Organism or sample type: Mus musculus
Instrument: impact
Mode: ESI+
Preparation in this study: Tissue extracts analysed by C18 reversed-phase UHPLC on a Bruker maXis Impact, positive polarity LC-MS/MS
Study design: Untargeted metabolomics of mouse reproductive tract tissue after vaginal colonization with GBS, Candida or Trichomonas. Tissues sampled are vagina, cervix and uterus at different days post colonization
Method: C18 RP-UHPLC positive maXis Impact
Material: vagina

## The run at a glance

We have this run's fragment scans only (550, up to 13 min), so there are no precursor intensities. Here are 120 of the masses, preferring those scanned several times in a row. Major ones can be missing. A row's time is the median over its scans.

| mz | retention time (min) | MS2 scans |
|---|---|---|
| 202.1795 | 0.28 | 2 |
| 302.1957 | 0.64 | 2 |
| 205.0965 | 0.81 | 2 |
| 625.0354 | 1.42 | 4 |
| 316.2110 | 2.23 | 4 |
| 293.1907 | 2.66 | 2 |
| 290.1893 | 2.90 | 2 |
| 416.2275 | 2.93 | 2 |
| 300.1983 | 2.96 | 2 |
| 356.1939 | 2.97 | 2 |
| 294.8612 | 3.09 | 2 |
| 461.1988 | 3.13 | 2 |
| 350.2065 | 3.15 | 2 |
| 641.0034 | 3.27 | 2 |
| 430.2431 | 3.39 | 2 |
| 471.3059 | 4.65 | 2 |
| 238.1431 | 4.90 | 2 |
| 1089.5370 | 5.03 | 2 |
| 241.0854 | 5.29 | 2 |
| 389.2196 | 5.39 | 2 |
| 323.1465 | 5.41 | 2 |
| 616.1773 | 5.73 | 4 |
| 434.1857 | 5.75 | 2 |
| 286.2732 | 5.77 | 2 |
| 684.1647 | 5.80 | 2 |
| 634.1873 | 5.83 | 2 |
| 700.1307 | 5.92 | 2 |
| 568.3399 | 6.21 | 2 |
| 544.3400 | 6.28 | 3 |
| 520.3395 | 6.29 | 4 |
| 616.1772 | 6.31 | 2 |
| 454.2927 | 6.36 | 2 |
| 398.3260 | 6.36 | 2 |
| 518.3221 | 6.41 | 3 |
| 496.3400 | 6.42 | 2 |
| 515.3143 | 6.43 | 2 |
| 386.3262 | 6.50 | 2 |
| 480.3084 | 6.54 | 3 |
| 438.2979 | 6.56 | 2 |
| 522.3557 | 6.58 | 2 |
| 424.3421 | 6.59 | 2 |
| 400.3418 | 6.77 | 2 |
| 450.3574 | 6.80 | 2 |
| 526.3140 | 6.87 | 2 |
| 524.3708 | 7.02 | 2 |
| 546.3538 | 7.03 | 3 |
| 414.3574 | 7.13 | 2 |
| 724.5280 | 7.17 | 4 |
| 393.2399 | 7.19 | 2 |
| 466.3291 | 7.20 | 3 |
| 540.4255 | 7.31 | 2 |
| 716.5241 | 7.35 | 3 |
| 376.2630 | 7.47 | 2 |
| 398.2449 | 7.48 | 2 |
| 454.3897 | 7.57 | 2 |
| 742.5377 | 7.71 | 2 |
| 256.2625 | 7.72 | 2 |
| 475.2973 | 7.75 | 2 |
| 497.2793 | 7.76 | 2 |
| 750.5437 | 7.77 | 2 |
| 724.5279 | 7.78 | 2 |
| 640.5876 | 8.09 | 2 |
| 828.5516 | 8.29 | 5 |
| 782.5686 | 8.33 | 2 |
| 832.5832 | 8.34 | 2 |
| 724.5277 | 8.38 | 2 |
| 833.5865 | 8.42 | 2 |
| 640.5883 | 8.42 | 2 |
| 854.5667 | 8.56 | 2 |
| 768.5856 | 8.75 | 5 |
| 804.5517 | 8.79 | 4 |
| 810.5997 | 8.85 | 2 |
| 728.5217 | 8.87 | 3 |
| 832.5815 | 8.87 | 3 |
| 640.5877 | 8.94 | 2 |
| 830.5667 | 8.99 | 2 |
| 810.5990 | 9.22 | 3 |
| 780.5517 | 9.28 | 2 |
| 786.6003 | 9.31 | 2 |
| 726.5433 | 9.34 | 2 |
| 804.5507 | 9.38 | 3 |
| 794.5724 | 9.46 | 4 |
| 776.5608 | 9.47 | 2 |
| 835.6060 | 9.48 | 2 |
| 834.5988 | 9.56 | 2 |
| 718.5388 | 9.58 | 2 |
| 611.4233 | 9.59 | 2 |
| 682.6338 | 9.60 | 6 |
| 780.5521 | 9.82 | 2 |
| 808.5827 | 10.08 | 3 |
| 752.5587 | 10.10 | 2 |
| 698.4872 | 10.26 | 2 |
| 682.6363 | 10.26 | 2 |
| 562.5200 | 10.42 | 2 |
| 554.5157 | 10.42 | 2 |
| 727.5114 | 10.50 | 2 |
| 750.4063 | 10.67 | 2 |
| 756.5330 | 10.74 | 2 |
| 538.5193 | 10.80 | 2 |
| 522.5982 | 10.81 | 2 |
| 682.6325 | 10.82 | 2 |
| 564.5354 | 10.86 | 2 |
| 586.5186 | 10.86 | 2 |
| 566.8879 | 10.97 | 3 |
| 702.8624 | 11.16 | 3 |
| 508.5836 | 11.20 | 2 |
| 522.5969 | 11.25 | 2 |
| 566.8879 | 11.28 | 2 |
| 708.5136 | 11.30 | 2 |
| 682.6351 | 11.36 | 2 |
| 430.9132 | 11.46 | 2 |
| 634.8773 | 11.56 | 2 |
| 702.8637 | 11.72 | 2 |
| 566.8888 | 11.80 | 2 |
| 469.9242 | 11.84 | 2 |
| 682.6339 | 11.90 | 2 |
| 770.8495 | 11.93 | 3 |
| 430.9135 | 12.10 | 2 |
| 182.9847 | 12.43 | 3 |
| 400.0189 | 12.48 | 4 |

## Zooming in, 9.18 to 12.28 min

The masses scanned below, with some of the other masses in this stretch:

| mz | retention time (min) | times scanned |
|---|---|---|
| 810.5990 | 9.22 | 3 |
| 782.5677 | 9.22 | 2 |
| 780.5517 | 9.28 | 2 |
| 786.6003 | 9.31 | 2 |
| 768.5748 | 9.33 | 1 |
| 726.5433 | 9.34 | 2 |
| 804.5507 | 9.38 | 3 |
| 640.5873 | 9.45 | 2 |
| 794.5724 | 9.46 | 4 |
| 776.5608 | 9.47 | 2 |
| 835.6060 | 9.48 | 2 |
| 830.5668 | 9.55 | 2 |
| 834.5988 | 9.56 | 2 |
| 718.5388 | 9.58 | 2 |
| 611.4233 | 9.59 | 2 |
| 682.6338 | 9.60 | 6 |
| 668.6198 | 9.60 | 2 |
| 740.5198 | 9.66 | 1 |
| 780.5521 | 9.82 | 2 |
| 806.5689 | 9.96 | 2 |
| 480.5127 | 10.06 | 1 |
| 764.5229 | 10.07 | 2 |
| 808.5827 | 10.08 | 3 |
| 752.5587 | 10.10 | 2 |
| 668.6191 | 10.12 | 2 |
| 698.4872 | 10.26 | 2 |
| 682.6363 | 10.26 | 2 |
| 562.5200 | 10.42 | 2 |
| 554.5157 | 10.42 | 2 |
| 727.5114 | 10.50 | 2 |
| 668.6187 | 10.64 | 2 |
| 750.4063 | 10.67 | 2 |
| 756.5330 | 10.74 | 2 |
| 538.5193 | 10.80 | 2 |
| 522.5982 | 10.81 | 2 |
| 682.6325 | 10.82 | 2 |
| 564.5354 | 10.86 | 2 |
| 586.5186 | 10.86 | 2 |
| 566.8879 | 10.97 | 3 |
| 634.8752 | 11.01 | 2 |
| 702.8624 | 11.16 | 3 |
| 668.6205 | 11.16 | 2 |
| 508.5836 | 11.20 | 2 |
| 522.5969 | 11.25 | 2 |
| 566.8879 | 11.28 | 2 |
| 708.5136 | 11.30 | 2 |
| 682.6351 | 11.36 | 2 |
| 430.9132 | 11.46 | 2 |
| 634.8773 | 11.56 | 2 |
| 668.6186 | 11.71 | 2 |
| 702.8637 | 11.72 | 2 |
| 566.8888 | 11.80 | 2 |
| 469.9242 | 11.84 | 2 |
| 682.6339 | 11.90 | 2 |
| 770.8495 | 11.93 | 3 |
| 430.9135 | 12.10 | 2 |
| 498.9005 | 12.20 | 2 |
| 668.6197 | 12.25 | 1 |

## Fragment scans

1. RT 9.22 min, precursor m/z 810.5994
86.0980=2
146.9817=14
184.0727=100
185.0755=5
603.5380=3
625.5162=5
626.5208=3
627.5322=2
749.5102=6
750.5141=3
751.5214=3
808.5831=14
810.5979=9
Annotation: C46H85NO8P+; most likely C46H84NO8P as [M+H]+. No structure assigned. Class: Glycerophospholipids.

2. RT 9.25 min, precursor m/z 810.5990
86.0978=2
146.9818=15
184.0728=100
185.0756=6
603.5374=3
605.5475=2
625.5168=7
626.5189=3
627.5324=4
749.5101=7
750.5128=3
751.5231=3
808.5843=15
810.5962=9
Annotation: C46H85NO8P+; most likely C46H84NO8P as [M+H]+. No structure assigned. Class: Glycerophospholipids.

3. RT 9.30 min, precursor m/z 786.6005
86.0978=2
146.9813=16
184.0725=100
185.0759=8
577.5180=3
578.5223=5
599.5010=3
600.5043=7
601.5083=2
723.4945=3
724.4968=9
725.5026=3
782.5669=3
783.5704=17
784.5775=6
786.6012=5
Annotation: Composition C44H85NO8P+; not identified further.

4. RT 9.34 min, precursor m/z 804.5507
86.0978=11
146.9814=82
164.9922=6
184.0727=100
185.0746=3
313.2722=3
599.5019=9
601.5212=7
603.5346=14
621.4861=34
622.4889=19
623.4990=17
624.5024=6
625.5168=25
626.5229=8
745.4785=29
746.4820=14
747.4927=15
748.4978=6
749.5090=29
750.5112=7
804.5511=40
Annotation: Composition C44H80NNaO8P+; not identified further. Class: Glycerophospholipids.
Peak formulas, by exact mass:
- 146.9814 C2H5NaO4P+
- 164.9922 C2H7NaO5P+
- 745.4785 C41H71NaO8P+ (C3H9N lost)
- 747.4927 C41H73NaO8P+ (C3H7N lost)
- 804.5511 C44H80NNaO8P+ (precursor)

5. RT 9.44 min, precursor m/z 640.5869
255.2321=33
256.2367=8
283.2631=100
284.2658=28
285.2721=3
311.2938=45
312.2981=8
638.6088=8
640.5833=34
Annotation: Ion formula probably C39H78NO5+.
Peak formulas, by exact mass:
- 255.2321 C16H31O2+
- 283.2631 C18H35O2+
- 311.2938 C20H39O2+
- 640.5833 C39H78NO5+ (precursor)

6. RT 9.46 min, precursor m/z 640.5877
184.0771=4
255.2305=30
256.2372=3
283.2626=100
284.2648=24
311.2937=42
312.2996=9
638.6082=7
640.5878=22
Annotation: Ion formula probably C39H78NO5+.
Peak formulas, by exact mass:
- 255.2305 C16H31O2+
- 283.2626 C18H35O2+
- 311.2937 C20H39O2+
- 640.5878 C39H78NO5+ (precursor)

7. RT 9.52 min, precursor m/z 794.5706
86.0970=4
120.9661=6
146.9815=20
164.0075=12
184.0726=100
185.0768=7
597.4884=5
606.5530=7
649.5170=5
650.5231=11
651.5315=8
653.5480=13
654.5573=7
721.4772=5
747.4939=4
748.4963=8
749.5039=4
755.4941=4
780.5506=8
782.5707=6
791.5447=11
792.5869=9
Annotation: Composition C45H81NO8P+; not identified further. Class: Glycerophospholipids.
Peak formulas, by exact mass:
- 86.0970 C5H12N+
- 654.5573 C39H77NO4P+
- 721.4772 C41H70O8P+ (C4H11N lost)
- 780.5506 C44H79NO8P+ (CH2 lost)

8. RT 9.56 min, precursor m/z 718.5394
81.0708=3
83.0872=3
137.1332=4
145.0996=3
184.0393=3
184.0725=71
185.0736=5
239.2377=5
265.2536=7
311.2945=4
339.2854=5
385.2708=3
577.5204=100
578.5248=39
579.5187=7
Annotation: Composition C39H77NO8P+; not identified further. Class: Glycerophospholipids.
Peak formulas, by exact mass:
- 239.2377 C16H31O+
- 265.2536 C18H33O+
- 311.2945 C20H39O2+
- 577.5204 C37H69O4+

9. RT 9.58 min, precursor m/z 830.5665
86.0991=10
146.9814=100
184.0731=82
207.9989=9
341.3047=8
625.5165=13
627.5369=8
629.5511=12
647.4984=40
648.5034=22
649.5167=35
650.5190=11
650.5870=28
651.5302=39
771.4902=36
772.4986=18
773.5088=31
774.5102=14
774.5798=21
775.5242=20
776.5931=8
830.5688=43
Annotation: Lipid PC 38:5 (C46H82NO8P, [M+Na]+); chains and positions are not fixed.
Peak formulas, by exact mass:
- 146.9814 C2H5NaO4P+
- 207.9989 C3H8NNaO6P+
- 341.3047 C21H41O3+
- 771.4902 C43H73NaO8P+ (C3H9N lost)
- 772.4986 C43H74NaO8P+•
- 773.5088 C43H75NaO8P+ (C3H7N lost)
- 830.5688 C46H82NNaO8P+ (precursor)

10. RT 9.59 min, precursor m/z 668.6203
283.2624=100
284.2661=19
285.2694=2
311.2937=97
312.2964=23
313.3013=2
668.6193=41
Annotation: Ion formula probably C41H82NO5+.
Peak formulas, by exact mass:
- 283.2624 C18H35O2+
- 311.2937 C20H39O2+
- 668.6193 C41H82NO5+ (precursor)

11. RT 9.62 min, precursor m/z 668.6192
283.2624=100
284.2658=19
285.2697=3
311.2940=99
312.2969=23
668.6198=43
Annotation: Ion formula probably C41H82NO5+.
Peak formulas, by exact mass:
- 283.2624 C18H35O2+
- 311.2940 C20H39O2+
- 668.6198 C41H82NO5+ (precursor)

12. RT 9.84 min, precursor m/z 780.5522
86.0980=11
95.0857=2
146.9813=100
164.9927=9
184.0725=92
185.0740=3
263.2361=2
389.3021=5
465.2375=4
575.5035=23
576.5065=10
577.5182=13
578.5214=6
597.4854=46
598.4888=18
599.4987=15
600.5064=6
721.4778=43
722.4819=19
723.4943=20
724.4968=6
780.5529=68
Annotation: Composition C42H80NNaO8P+; not identified further. Class: Glycerophospholipids.
Peak formulas, by exact mass:
- 146.9813 C2H5NaO4P+
- 164.9927 C2H7NaO5P+
- 389.3021 C23H42NaO3+
- 599.4987 C37H68NaO4+
- 600.5064 C33H72NNaO4P+
- 721.4778 C39H71NaO8P+ (C3H9N lost)
- 723.4943 C39H73NaO8P+ (C3H7N lost)
- 780.5529 C42H80NNaO8P+ (precursor)

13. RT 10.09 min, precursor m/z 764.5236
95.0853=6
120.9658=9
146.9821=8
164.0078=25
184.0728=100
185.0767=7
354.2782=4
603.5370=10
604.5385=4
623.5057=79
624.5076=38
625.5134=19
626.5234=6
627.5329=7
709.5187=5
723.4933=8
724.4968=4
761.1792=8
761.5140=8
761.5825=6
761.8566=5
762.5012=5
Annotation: Composition C43H75NO8P+; not identified further. Class: Glycerophospholipids.
Peak formulas, by exact mass:
- 95.0853 C7H11+
- 623.5057 C41H67O4+
- 627.5329 C41H71O4+
- 709.5187 C41H74O7P+ (C2HNO lost)
- 723.4933 C41H72O8P+ (C2H3N lost)

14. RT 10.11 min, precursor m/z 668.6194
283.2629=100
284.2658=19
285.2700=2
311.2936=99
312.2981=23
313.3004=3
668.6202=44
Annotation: Ion formula probably C41H82NO5+.
Peak formulas, by exact mass:
- 283.2629 C18H35O2+
- 311.2936 C20H39O2+
- 668.6202 C41H82NO5+ (precursor)

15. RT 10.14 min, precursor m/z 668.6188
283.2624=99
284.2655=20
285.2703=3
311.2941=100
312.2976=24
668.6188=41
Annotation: Ion formula probably C41H82NO5+.
Peak formulas, by exact mass:
- 283.2624 C18H35O2+
- 311.2941 C20H39O2+
- 668.6188 C41H82NO5+ (precursor)

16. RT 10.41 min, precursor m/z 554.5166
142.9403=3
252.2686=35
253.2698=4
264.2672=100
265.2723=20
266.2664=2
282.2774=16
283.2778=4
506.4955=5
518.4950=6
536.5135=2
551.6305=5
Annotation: C34H68NO4+; most likely C34H67NO4 as [M+H]+. No structure assigned. Class: Sphingolipids.
Peak formulas, by exact mass:
- 252.2686 C17H34N+
- 264.2672 C18H34N+
- 506.4955 C33H64NO2+ (CH4O2 lost)
- 518.4950 C34H64NO2+ (2 H2O lost)

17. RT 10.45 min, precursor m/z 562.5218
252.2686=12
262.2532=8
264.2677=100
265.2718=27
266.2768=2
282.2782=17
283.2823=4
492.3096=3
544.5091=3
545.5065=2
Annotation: Lipid: Cer 18:1;O2/18:2 (C36H67NO3, [M+H]+).
Peak formulas, by exact mass:
- 252.2686 C17H34N+
- 262.2532 C18H32N+
- 264.2677 C18H34N+
- 282.2782 C18H36NO+

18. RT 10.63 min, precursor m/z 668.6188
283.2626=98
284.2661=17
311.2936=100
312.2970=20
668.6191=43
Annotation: Ion formula probably C41H82NO5+.
Peak formulas, by exact mass:
- 283.2626 C18H35O2+
- 311.2936 C20H39O2+
- 668.6191 C41H82NO5+ (precursor)

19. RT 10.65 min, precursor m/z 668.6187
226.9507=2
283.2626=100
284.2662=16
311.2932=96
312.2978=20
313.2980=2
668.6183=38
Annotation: Ion formula probably C41H82NO5+.
Peak formulas, by exact mass:
- 283.2626 C18H35O2+
- 311.2932 C20H39O2+
- 668.6183 C41H82NO5+ (precursor)

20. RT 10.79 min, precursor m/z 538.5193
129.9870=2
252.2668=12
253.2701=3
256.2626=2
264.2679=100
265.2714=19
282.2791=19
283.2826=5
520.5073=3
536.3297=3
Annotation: Cer 18:1;O2/16:0, C34H67NO3, [M+H]+; ceramide by its class-specific fragments. Double-bond positions are not determined.
Peak formulas, by exact mass:
- 264.2679 C18H34N+
- 282.2791 C18H36NO+

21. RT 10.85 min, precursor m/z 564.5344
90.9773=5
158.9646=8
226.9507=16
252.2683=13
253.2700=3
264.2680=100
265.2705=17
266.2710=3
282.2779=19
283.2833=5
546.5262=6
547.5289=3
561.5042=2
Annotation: Cer 18:1;O2/18:1, C36H69NO3, [M+H]+; ceramide by its class-specific fragments.
Peak formulas, by exact mass:
- 252.2683 C17H34N+
- 264.2680 C18H34N+
- 282.2779 C18H36NO+
- 546.5262 C36H68NO2+ (H2O lost)

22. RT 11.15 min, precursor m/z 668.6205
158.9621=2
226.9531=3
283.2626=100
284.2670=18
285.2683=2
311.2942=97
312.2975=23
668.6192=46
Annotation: Ion formula probably C41H82NO5+.
Peak formulas, by exact mass:
- 283.2626 C18H35O2+
- 311.2942 C20H39O2+
- 668.6192 C41H82NO5+ (precursor)

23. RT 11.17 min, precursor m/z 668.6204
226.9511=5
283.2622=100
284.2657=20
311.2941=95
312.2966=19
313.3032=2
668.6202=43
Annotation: Ion formula probably C41H82NO5+.
Peak formulas, by exact mass:
- 283.2622 C18H35O2+
- 311.2941 C20H39O2+
- 668.6202 C41H82NO5+ (precursor)

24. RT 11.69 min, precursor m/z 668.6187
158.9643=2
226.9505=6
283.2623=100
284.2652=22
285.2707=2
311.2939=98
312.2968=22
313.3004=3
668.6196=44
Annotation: Ion formula probably C41H82NO5+.
Peak formulas, by exact mass:
- 283.2623 C18H35O2+
- 311.2939 C20H39O2+
- 668.6196 C41H82NO5+ (precursor)

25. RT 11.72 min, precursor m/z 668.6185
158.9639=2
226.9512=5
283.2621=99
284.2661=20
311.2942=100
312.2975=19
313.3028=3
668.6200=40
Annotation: Ion formula probably C41H82NO5+.
Peak formulas, by exact mass:
- 283.2621 C18H35O2+
- 311.2942 C20H39O2+
- 668.6200 C41H82NO5+ (precursor)

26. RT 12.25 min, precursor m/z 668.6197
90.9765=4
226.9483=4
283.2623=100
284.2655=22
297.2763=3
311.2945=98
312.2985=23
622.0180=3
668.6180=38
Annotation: Ion formula probably C41H82NO5+.
Peak formulas, by exact mass:
- 283.2623 C18H35O2+
- 311.2945 C20H39O2+
- 668.6180 C41H82NO5+ (precursor)

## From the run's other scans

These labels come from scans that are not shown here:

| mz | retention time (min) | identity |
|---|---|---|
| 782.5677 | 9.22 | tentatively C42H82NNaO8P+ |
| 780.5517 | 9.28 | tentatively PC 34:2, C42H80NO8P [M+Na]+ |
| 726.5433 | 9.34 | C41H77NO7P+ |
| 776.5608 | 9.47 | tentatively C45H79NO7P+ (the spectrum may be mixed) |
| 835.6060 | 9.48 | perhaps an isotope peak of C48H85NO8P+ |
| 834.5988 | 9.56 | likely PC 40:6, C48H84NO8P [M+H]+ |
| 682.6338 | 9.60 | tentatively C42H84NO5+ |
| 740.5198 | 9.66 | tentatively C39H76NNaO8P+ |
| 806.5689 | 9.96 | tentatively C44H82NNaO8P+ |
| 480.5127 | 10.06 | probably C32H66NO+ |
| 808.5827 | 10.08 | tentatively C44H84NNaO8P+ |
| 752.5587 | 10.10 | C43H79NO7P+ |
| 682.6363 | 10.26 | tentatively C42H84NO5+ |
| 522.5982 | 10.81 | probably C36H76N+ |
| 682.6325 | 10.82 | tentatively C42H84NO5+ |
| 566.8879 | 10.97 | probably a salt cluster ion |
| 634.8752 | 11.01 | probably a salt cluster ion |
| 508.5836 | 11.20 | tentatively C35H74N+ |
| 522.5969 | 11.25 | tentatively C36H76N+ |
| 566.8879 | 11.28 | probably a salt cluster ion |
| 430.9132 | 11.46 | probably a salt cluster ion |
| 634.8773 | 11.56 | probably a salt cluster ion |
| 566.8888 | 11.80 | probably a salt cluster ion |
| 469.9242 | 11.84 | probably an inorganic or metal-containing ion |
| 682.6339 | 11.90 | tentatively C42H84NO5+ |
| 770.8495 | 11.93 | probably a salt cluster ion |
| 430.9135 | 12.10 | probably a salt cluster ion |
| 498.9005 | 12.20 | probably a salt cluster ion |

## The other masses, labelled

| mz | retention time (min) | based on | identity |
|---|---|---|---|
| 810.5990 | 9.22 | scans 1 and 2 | probably C46H84NO8P [M+H]+ |
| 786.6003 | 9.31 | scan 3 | C44H85NO8P+ |
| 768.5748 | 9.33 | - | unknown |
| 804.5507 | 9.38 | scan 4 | C44H80NNaO8P+ |
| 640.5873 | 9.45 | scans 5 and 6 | tentatively C39H78NO5+ |
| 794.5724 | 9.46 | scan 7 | C45H81NO8P+ |
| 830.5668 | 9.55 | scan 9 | PC 38:5, C46H82NO8P [M+Na]+ |
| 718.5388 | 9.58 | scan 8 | C39H77NO8P+ |
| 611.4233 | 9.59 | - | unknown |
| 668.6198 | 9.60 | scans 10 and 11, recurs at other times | tentatively C41H82NO5+ (perhaps background, or a peak's tail) |
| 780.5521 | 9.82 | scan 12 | C42H80NNaO8P+ |
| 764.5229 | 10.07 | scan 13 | C43H75NO8P+ |
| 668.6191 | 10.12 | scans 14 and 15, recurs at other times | tentatively C41H82NO5+ (perhaps background, or a peak's tail) |
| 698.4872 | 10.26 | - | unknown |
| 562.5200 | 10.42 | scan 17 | Cer 18:1;O2/18:2, C36H67NO3 [M+H]+ |
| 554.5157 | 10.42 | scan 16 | probably C34H67NO4 [M+H]+ |
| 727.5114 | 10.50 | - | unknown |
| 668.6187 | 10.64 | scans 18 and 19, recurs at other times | tentatively C41H82NO5+ (perhaps background, or a peak's tail) |
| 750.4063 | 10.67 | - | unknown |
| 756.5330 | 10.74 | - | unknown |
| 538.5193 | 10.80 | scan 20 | Cer 18:1;O2/16:0, C34H67NO3 [M+H]+ |
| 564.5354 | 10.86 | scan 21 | Cer 18:1;O2/18:1, C36H69NO3 [M+H]+ |
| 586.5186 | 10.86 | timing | probably [M+Na]+ of the molecule that gives 564.5354 (Cer 18:1;O2/18:1) |
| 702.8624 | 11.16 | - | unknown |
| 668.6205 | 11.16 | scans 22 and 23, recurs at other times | tentatively C41H82NO5+ (perhaps background, or a peak's tail) |
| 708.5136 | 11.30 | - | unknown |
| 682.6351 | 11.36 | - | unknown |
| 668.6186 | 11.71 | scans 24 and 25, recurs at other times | tentatively C41H82NO5+ (perhaps background, or a peak's tail) |
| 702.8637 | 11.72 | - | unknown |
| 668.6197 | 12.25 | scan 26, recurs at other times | tentatively C41H82NO5+ (perhaps background, or a peak's tail) |

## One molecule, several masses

- At 10.86 min, 2 masses probably come from one molecule, Cer 18:1;O2/18:1 (C36H69NO3): 564.5354 [M+H]+ and 586.5186 [M+Na]+.